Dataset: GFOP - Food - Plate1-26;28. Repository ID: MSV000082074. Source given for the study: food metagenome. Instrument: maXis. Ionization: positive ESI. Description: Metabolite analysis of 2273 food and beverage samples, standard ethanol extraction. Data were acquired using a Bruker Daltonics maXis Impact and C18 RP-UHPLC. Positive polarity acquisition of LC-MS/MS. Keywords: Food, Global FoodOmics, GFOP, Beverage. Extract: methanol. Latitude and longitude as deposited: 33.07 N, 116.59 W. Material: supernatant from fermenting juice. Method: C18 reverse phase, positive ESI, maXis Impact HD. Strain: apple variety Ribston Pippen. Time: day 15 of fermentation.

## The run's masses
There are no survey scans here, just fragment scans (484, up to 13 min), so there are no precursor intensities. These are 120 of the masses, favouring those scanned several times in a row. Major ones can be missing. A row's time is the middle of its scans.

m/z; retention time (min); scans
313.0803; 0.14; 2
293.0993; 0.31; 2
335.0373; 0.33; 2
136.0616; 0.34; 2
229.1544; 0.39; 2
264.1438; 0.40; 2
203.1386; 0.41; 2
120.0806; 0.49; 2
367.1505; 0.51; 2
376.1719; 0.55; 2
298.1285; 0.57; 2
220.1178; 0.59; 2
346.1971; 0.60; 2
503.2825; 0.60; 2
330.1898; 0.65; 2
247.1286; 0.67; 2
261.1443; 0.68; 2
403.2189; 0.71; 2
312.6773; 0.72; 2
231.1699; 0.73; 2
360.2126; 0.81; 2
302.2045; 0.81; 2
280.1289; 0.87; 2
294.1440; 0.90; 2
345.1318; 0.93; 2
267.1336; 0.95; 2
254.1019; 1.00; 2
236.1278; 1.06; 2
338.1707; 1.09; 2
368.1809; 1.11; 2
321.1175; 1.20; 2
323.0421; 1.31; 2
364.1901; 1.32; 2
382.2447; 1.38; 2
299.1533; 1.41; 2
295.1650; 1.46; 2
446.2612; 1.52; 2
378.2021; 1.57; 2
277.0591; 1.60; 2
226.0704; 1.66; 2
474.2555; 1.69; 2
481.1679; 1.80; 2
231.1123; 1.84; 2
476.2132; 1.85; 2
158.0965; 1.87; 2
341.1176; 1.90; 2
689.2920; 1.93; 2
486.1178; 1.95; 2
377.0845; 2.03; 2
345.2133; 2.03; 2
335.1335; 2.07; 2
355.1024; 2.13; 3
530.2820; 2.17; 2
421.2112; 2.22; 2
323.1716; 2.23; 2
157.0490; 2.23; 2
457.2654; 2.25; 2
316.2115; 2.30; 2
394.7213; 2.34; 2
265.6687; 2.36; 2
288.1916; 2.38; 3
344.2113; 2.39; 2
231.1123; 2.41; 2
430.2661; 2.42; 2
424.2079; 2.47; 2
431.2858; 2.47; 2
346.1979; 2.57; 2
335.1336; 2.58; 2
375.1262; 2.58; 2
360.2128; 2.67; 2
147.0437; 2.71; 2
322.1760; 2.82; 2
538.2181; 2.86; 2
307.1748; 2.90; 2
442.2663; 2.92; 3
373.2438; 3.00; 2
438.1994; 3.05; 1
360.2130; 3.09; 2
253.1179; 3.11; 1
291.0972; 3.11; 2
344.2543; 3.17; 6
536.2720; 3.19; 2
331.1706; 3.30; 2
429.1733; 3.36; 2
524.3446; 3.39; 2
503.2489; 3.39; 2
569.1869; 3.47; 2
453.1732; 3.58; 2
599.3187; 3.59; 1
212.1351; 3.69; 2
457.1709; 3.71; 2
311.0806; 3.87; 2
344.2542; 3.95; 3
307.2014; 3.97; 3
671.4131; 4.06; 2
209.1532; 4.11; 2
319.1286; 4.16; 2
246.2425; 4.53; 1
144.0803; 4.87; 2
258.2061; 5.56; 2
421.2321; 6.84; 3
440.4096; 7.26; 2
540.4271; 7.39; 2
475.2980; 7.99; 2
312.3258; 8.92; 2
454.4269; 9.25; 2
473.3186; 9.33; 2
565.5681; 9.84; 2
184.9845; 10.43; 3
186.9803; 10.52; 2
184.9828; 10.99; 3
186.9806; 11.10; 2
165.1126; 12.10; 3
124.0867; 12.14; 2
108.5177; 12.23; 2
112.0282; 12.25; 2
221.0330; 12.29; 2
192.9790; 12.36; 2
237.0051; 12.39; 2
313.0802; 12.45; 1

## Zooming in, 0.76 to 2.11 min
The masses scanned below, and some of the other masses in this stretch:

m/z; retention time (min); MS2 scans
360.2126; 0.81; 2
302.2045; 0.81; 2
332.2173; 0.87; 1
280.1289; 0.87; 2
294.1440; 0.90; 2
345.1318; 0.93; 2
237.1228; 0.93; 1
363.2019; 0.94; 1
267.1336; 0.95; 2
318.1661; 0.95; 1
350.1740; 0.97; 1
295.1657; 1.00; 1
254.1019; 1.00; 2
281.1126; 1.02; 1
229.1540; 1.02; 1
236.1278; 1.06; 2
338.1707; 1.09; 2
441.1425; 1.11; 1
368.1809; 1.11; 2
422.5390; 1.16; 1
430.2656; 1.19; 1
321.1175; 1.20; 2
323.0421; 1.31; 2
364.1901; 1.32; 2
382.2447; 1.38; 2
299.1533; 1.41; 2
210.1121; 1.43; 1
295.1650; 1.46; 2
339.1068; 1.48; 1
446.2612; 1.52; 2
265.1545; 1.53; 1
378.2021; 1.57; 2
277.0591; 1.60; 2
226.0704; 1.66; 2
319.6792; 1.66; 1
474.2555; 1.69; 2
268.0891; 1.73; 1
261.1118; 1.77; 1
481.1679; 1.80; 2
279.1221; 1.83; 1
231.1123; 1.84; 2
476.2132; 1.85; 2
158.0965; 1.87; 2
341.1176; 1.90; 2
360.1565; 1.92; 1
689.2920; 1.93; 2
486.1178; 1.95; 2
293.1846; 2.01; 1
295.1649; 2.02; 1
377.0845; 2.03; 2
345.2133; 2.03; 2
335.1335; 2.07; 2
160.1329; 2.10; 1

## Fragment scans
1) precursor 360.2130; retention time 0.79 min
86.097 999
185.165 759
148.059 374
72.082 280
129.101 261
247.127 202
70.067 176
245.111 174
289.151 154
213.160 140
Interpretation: Ion C16H30N3O6+, likely [M+H]+ of C16H29N3O6; structure open.
Assigned peaks:
213.160 C11H21N2O2+ (C5H9NO4 lost)
185.165 C10H21N2O+ (C6H9NO5 lost)
129.101 C6H13N2O+
86.097 C5H12N+

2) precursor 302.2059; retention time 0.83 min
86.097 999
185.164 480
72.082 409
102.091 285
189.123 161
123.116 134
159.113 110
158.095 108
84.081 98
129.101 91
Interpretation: Ion C14H28N3O4+, likely [M+H]+ of C14H27N3O4; structure open. This scan alone may not settle the call.
Assigned peaks:
189.123 C8H17N2O3+ (C6H11NO lost)
185.164 C10H21N2O+ (C4H7NO3 lost)
159.113 C7H15N2O2+ (C7H13NO2 lost)
129.101 C6H13N2O+ (C8H15NO3 lost)
102.091 C5H12NO+
86.097 C5H12N+
84.081 C5H10N+

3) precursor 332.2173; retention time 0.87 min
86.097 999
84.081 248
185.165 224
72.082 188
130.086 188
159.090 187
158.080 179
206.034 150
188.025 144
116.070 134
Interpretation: Composition C15H30N3O5+; not identified further.
Possible structures for C15H29N3O5 [M+H]+ (probability):
Ile-Ser-Ile, CCC(C)C(N)C(=O)NC(CO)C(=O)NC(C(=O)O)C(C)CC: 0.10
Leu-Ser-Ile, CCC(C)C(NC(=O)C(CO)NC(=O)C(N)CC(C)C)C(=O)O: 0.09
Leu-Val-Thr, CC(C)CC(N)C(=O)NC(C(=O)NC(C(=O)O)C(C)O)C(C)C: 0.08
Leu-Ile-Ser, CCC(C)C(NC(=O)C(N)CC(C)C)C(=O)NC(CO)C(=O)O: 0.06
Ile-Val-Thr, CCC(C)C(N)C(=O)NC(C(=O)NC(C(=O)O)C(C)O)C(C)C: 0.04
not listed: 0.63
Assigned peaks:
185.165 C10H21N2O+ (C5H9NO4 lost)
158.080 C7H12NO3+ (C8H18N2O2 lost)
130.086 C6H12NO2+
116.070 C5H10NO2+
86.097 C5H12N+
84.081 C5H10N+

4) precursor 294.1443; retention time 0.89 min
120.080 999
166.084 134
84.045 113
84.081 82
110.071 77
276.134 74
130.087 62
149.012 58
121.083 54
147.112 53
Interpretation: Tentatively Gln-Phe, NC(=O)CCC(N)C(=O)NC(Cc1ccccc1)C(=O)O or a related isomer (C14H19N3O4, [M+H]+). Class: Carboxylic acids and derivatives.
Assigned peaks:
276.134 C14H18N3O3+ (H2O lost)
147.112 C6H15N2O2+ (C8H5NO2 lost)
110.071 C5H8N3+ (C9H12O4 lost)
84.081 C5H10N+

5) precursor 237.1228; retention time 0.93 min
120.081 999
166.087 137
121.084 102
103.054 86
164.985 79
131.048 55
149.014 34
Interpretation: Ion C12H17N2O3+, likely [M+H]+ of C12H16N2O3; structure open. Class: Carboxylic acids and derivatives.
Possible structures for C12H16N2O3 [M+H]+ (probability):
2-(ethylcarbamoylamino)-3-phenylpropanoic acid, CCNC(=O)NC(Cc1ccccc1)C(=O)O: 0.14
Ala-phe, CC(N)C(=O)NC(Cc1ccccc1)C(=O)O: 0.11
beta-Ala-Phe, NCCC(=O)NC(Cc1ccccc1)C(=O)O: 0.05
not listed: 0.70
Assigned peaks:
166.087 C9H12NO2+ (C3H5NO lost)
131.048 C9H7O+ (C3H10N2O2 lost)
103.054 C8H7+ (C4H10N2O3 lost)

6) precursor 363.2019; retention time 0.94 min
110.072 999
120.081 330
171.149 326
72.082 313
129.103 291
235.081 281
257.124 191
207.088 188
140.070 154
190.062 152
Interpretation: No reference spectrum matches. Tentative formulas, best first: C18H27N4O4+ 0.21. Fragments with one fitting formula: 129.103 C6H13N2O+, 72.082 C4H10N+.

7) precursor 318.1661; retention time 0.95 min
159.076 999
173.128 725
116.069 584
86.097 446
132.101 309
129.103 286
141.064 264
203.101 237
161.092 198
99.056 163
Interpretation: Ion C13H24N3O6+, likely [M+H]+ of C13H23N3O6; structure open. This scan alone may not settle the call.
Possible structures for C13H23N3O6 [M+H]+ (probability):
Asp-Ala-Ile, CCC(C)C(NC(=O)C(C)NC(=O)C(N)CC(=O)O)C(=O)O: 0.06
Asp-Ala-Leu, CC(C)CC(NC(=O)C(C)NC(=O)C(N)CC(=O)O)C(=O)O: 0.05
not listed: 0.89
Assigned peaks:
173.128 C8H17N2O2+ (C5H7NO4 lost)
161.092 C6H13N2O3+ (C7H11NO3 lost)
159.076 C6H11N2O3+ (C7H13NO3 lost)
132.101 C6H14NO2+ (C7H10N2O4 lost)
129.103 C6H13N2O+ (C7H11NO5 lost)
99.056 C4H7N2O+
86.097 C5H12N+

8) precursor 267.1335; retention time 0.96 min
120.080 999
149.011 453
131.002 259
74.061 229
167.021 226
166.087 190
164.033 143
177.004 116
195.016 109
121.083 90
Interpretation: Tentative composition C13H19N2O4+. The call may need more than this one scan.
Possible structures for C13H18N2O4 [M+H]+ (probability):
COC(=O)C(Cc1ccc(O)cc1)NC(=O)C(C)N: 0.25
not listed: 0.75
Assigned peaks:
167.021 C7H5NO4+•
164.033 C8H6NO3+ (C5H13NO lost)

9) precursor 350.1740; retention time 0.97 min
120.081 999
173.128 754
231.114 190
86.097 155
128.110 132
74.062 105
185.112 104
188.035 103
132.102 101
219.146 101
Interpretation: Ion C14H28N3O5S+, likely [M+H]+ of C14H27N3O5S; structure open.
Assigned peaks:
188.035 C10H6NO3+
173.128 C8H17N2O2+ (C6H11NO3S lost)
132.102 C6H14NO2+
86.097 C5H12N+

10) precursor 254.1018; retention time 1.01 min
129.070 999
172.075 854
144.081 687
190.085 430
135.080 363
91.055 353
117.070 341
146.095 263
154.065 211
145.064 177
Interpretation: Ion C12H16NO5+, likely [M+H]+ of C12H15NO5; structure open.
Assigned peaks:
190.085 C11H12NO2+ (CH2O2 + H2O lost)
172.075 C11H10NO+
154.065 C11H8N+
146.095 C10H12N+ (C2H4O5 lost)
145.064 C10H9O+ (C2H7NO4 lost)
144.081 C10H10N+ (C2H6O5 lost)
135.080 C9H11O+ (C3H5NO4 lost)
129.070 C10H9+ (C2H7NO5 lost)
117.070 C9H9+ (C3H7NO5 lost)
91.055 C7H7+ (C5H9NO5 lost)

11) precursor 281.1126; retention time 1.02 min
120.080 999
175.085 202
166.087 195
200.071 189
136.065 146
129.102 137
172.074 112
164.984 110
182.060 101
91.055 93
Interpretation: C13H16N2O5, [M+H]+: Asp-Phe or an isomer (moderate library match). NC(CC(=O)O)C(O)=NC(Cc1ccccc1)C(=O)O. Compound class: Organic acids and derivatives / Carboxylic acids and derivatives.
Assigned peaks:
200.071 C12H10NO2+
182.060 C12H8NO+
175.085 C10H11N2O+ (C3H6O4 lost)
166.087 C9H12NO2+ (C4H5NO3 lost)
91.055 C7H7+ (C6H10N2O5 lost)

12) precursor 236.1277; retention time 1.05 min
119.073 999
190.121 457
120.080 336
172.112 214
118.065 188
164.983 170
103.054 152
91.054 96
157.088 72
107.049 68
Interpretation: Ion C13H18NO3+, likely [M+H]+ of C13H17NO3; structure open. Class: Carboxylic acids and derivatives.
Possible structures for C13H17NO3 [M+H]+ (probability):
CC(=O)C(C)NC(Cc1ccccc1)C(=O)O (in silico): 0.17
not listed: 0.83
Assigned peaks:
172.112 C12H14N+ (CH2O2 + H2O lost)
119.073 C8H9N+•
118.065 C8H8N+ (C5H10O3 lost)
107.049 C7H7O+ (C6H11NO2 lost)
103.054 C8H7+ (C5H11NO3 lost)
91.054 C7H7+ (C6H11NO3 lost)

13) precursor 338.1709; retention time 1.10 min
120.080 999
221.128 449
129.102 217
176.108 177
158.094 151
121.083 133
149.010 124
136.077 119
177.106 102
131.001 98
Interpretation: Tentatively Thr-Phe-Ala, CC(NC(=O)C(Cc1ccccc1)NC(=O)C(N)C(C)O)C(=O)O or a related isomer (C16H23N3O5, [M+H]+).
Assigned peaks:
221.128 C12H17N2O2+ (C4H7NO3 lost)
129.102 C6H13N2O+

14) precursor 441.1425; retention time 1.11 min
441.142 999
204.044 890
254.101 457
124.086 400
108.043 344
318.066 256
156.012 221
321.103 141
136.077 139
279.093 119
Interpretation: [M+H]+ of C18H24N4O7S, probably Cc1cc(C)nc(NS(=O)(=O)c2ccc(NC3OC(CO)C(O)C(O)C3O)cc2)n1. Class: Benzene and substituted derivatives.
Possible structures for C18H24N4O7S [M+H]+ (probability):
Cc1cc(C)nc(NS(=O)(=O)c2ccc(NC3OC(CO)C(O)C(O)C3O)cc2)n1: 0.73
not listed: 0.27
Assigned peaks:
441.142 C18H25N4O7S+ precursor
321.103 C16H19NO4S+•
318.066 C15H14N2O4S+•
279.093 C8H15N4O7+ (C10H10S lost)
254.101 C12H16NO5+ (*c1ccc(NC2OC(CO)C(O)C(O)C2O)cc1)
156.012 C6H6NO2S+
136.077 C8H10NO+
124.086 C6H10N3+ (*Nc1nc(C)cc(C)n1)
108.043 C6H6NO+

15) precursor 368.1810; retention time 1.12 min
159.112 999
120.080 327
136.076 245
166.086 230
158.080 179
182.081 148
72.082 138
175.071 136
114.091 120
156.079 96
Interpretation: Tentative composition C17H26N3O6+.
Assigned peaks:
182.081 C9H12NO3+ (C8H14N2O3 lost)
175.071 C6H11N2O4+ (C11H15NO2 lost)
166.086 C9H12NO2+
159.112 C7H15N2O2+
158.080 C7H12NO3+
136.076 C8H10NO+
114.091 C6H12NO+

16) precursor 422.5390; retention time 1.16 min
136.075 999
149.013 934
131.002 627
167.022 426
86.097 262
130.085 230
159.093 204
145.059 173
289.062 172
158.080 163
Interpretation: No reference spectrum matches. No confident formula. Fragments with one fitting formula: 86.097 C5H12N+. Possible markers: 86.097 (leucine or isoleucine immonium).

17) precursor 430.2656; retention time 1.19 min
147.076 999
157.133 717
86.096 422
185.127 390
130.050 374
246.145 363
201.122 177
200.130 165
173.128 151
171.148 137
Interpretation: Ion C19H36N5O6+, likely [M+H]+ of C19H35N5O6; structure open. Class: Polypeptides.
Possible structures for C19H35N5O6 [M+H]+ (probability):
CCC(C)C(NC(=O)C(C)N)C(=O)NC(C(=O)NC(CCC(N)=O)C(=O)O)C(C)C (in silico): 0.06
CC(C)CC(NC(=O)C(C)N)C(=O)NC(C(=O)NC(CCC(N)=O)C(=O)O)C(C)C (in silico): 0.04
not listed: 0.90
Assigned peaks:
246.145 C10H20N3O4+ (C9H16N2O2 lost)
201.122 C9H17N2O3+
200.130 C13H16N2+•
173.128 C8H17N2O2+
157.133 C8H17N2O+
147.076 C5H11N2O3+
130.050 C5H8NO3+
86.096 C5H12N+

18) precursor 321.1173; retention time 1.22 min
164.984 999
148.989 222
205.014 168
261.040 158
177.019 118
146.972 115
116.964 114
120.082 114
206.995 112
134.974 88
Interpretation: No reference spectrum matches. No confident formula.

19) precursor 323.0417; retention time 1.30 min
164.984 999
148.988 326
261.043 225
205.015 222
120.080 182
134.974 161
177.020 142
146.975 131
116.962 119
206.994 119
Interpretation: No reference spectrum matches. No confident formula.

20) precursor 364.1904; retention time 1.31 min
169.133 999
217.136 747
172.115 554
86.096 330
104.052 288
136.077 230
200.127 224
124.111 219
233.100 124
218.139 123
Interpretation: Ion C15H30N3O5S+, likely [M+H]+ of C15H29N3O5S; structure open.
Possible structures for C15H29N3O5S [M+H]+ (probability):
Leu-Met-Thr, CSCCC(NC(=O)C(N)CC(C)C)C(=O)NC(C(=O)O)C(C)O: 0.06
Ile-Met-Thr, CCC(C)C(N)C(=O)NC(CCSC)C(=O)NC(C(=O)O)C(C)O: 0.04
not listed: 0.90
Assigned peaks:
233.100 C14H17OS+
217.136 C10H21N2OS+ (C5H9NO4 lost)
200.127 C10H18NO3+ (C5H12N2O2S lost)
172.115 C9H18NS+ (C6H12N2O5 lost)
169.133 C9H17N2O+ (C6H13NO4S lost)
124.111 C8H14N+
104.052 C4H10NS+
86.096 C5H12N+

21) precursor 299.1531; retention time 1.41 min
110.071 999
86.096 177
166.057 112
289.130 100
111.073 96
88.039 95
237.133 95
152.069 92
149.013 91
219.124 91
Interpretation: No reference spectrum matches. No confident formula. Fragments with one fitting formula: 88.039 C3H6NO2+, 86.096 C5H12N+. Possible markers: 86.096 (leucine or isoleucine immonium).

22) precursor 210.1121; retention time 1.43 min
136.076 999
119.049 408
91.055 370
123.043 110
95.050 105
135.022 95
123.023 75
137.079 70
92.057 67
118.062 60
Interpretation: Best structure, with high confidence: Tyrosine ethyl ester, CCOC(=O)C(N)Cc1ccc(O)cc1 (C11H15NO3, [M+H]+). Class: Carboxylic acids and derivatives.
Possible structures for C11H15NO3 [M+H]+ (probability):
Tyrosine ethyl ester, CCOC(=O)C(N)Cc1ccc(O)cc1: 0.93
not listed: 0.07
Assigned peaks:
136.076 C8H10NO+ tyrosine immonium
123.043 C7H7O2+ (C4H9NO lost)
119.049 C8H7O+ (C3H9NO2 lost)
95.050 C6H7O+ (*c1ccc(O)cc1)
91.055 C7H7+ benzyl/tropylium

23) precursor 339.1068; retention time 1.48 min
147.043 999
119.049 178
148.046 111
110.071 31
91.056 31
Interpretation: Tentatively 4-P-Coumaroylquinic acid, O=C(C=Cc1ccc(O)cc1)OC1C(O)CC(O)(C(=O)O)CC1O or a related isomer (C16H18O8, [M+H]+).
Assigned peaks:
147.043 C9H7O2+ (C7H12O6 lost)
119.049 C8H7O+

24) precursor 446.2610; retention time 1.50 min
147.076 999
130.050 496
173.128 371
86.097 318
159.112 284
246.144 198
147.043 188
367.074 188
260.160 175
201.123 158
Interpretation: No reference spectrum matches. No confident formula. Fragments with one fitting formula: 147.076 C5H11N2O3+, 130.050 C5H8NO3+, 86.097 C5H12N+. Possible markers: 86.097 (leucine or isoleucine immonium).

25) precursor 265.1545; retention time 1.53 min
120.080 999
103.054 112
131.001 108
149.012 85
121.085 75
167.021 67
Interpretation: Ion C14H21N2O3+, likely [M+H]+ of C14H20N2O3; structure open. Class: Carboxylic acids and derivatives.
Assigned peaks:
103.054 C8H7+ (C6H14N2O3 lost)

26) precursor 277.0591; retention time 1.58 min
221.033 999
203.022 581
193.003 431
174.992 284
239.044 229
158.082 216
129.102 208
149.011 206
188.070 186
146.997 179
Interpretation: Likely metal adduct ion. This scan alone may not settle the call.

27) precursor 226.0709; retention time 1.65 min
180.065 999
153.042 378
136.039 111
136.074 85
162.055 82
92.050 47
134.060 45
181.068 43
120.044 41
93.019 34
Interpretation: Tentatively CC(Nc1cc(C(=O)O)ccc1O)C(=O)O or a related isomer (C10H11NO5, [M+H]+). Class: Carboxylic acids and derivatives.
Possible structures for C10H11NO5 [M+H]+ (probability):
CC(Nc1cc(C(=O)O)ccc1O)C(=O)O: 0.15
not listed: 0.85
Assigned peaks:
180.065 C9H10NO3+ (CH2O2 lost)
162.055 C9H8NO2+ (CH2O2 + H2O lost)
153.042 C7H7NO3+•
136.039 C7H6NO2+ (C3H6O3 lost)
134.060 C8H8NO+ (C2H4O4 lost)
120.044 C7H6NO+ (C3H6O4 lost)
92.050 C6H6N+ (C4H6O5 lost)

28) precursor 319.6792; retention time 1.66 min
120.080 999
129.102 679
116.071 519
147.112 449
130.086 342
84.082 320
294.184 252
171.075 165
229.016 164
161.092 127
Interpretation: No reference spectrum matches. No confident formula. Fragments with one fitting formula: 116.071 C5H10NO2+.

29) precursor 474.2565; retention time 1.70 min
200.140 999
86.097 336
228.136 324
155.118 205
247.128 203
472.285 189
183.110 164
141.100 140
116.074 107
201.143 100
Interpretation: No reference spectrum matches. No confident formula. Fragments with one fitting formula: 155.118 C8H15N2O+, 86.097 C5H12N+. Possible markers: 86.097 (leucine or isoleucine immonium).

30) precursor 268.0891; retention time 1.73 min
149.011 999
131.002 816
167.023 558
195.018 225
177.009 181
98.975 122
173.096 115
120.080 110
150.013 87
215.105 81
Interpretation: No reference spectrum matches. No confident formula.

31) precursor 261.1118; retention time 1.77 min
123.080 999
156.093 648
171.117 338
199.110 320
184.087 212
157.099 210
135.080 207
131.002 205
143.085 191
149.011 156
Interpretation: Composition C15H17O4+; not identified further.
Assigned peaks:
184.087 C13H12O+•
171.117 C13H15+ (C2H2O4 lost)
156.093 C12H12+•
143.085 C11H11+ (C4H6O4 lost)
135.080 C9H11O+ (C6H6O3 lost)
123.080 C8H11O+ (C7H6O3 lost)

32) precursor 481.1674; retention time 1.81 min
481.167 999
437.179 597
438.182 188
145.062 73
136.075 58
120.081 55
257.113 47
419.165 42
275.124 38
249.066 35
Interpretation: Ion C21H30NaO11+, likely [M+Na]+ of C21H30O11; structure open.
Assigned peaks:
481.167 C21H30NaO11+ precursor
437.179 C20H30NaO9+ (CO2 lost)
419.165 C20H28NaO8+ (CH2O3 lost)
275.124 C14H20NaO4+
145.062 C8H10NaO+

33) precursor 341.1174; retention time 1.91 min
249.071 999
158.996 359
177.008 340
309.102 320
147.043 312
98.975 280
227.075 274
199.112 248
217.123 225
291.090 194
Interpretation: Probably not a sample metabolite as such: calcium adduct ion, CaC17H21N2O3+.

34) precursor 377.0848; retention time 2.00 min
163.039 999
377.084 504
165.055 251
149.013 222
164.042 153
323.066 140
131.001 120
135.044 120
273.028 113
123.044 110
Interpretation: [M+Na]+ of C16H18O9; best candidate, uncertain: Chlorogenic Acid, O=C(C=Cc1ccc(O)c(O)c1)OC1CC(O)(C(=O)O)CC(O)C1O.
Possible structures for C16H18O9 [M+Na]+ (probability):
Chlorogenic Acid, O=C(C=Cc1ccc(O)c(O)c1)OC1CC(O)(C(=O)O)CC(O)C1O: 0.66
Cryptochlorogenic acid, O=C(C=Cc1ccc(O)c(O)c1)OC1C(O)CC(O)(C(=O)O)CC1O: 0.15
1-Caffeoylquinic acid, O=C(C=Cc1ccc(O)c(O)c1)OC1(C(=O)O)CC(O)C(O)C(O)C1: 0.03
not listed: 0.16
Assigned peaks:
377.084 C16H18NaO9+ precursor
165.055 C9H9O3+
163.039 C9H7O3+
135.044 C8H7O2+
123.044 C7H7O2+

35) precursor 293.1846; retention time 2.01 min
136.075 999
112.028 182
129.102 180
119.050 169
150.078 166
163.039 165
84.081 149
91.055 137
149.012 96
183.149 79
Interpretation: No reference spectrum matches. Tentative formulas, best first: C16H25N2O3+ 0.15. Fragments with one fitting formula: 84.081 C5H10N+.

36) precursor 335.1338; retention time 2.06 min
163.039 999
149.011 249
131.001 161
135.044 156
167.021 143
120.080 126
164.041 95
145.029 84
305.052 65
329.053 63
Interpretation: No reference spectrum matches. No confident formula.

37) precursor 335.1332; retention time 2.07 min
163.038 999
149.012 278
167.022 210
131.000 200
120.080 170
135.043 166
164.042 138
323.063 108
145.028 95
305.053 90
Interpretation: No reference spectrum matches. No confident formula.

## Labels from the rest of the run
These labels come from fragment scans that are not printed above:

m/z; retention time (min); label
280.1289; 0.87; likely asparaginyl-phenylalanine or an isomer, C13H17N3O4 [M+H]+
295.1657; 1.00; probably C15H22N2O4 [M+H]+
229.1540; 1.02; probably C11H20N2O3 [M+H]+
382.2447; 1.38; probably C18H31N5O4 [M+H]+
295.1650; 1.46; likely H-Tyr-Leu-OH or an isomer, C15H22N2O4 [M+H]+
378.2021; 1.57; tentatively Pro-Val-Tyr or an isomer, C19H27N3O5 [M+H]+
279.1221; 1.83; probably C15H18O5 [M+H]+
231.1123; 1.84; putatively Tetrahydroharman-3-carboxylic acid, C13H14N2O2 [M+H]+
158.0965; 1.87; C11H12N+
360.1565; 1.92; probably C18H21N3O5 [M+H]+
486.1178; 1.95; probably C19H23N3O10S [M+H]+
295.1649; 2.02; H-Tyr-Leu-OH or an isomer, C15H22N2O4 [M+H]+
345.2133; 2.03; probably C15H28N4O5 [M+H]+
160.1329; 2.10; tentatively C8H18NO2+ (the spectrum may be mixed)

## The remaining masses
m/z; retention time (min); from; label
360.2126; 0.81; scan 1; probably C16H29N3O6 [M+H]+
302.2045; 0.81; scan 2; probably C14H27N3O4 [M+H]+
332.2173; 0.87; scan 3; C15H30N3O5+
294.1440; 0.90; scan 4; tentatively Gln-Phe or an isomer, C14H19N3O4 [M+H]+
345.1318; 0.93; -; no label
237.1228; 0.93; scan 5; probably C12H16N2O3 [M+H]+
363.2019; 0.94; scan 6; no label
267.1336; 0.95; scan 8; tentatively C13H19N2O4+
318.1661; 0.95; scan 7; probably C13H23N3O6 [M+H]+
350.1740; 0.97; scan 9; probably C14H27N3O5S [M+H]+
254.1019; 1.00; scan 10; probably C12H15NO5 [M+H]+
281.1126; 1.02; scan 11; tentatively Asp-Phe or an isomer, C13H16N2O5 [M+H]+
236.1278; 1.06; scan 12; probably C13H17NO3 [M+H]+
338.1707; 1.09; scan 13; tentatively Thr-Phe-Ala or an isomer, C16H23N3O5 [M+H]+
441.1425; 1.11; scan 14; likely Cc1cc(C)nc(NS(=O)(=O)c2ccc(NC3OC(CO)C(O)C(O)C3O)cc2)n1, C18H24N4O7S [M+H]+
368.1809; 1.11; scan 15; tentatively C17H26N3O6+
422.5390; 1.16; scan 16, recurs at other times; no label (perhaps background, or a peak's tail)
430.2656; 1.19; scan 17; probably C19H35N5O6 [M+H]+
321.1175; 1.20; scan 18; no label
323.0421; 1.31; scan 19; no label
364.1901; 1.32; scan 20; probably C15H29N3O5S [M+H]+
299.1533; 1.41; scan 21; no label
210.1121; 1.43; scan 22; Tyrosine ethyl ester, C11H15NO3 [M+H]+
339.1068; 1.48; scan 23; tentatively 4-P-Coumaroylquinic acid or an isomer, C16H18O8 [M+H]+
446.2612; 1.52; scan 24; no label
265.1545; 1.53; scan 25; probably C14H20N2O3 [M+H]+
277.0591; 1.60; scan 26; probably a metal adduct ion
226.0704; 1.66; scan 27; tentatively CC(Nc1cc(C(=O)O)ccc1O)C(=O)O or an isomer, C10H11NO5 [M+H]+
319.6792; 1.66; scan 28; no label
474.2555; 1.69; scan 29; no label
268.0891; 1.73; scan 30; no label
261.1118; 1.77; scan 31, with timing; probably [M+H-H2O]+ of the molecule that gives 279.1221 (C15H18O5)
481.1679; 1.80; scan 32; probably C21H30O11 [M+Na]+
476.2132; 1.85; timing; probably [M+NH4]+ of the molecule that gives 481.1679 (C21H30O11)
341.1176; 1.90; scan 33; probably a calcium adduct ion
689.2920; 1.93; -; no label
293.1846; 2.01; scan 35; no label
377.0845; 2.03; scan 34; tentatively Chlorogenic Acid, C16H18O9 [M+Na]+
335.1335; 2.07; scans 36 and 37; no label

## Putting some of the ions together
- At 1.80 min, 2 masses probably come from one molecule, C21H30O11: 481.1679 [M+Na]+ and 476.2132 [M+NH4]+.
- At 1.83 min, 2 masses probably come from one molecule, C15H18O5: 279.1221 [M+H]+ and 261.1118 [M+H-H2O]+.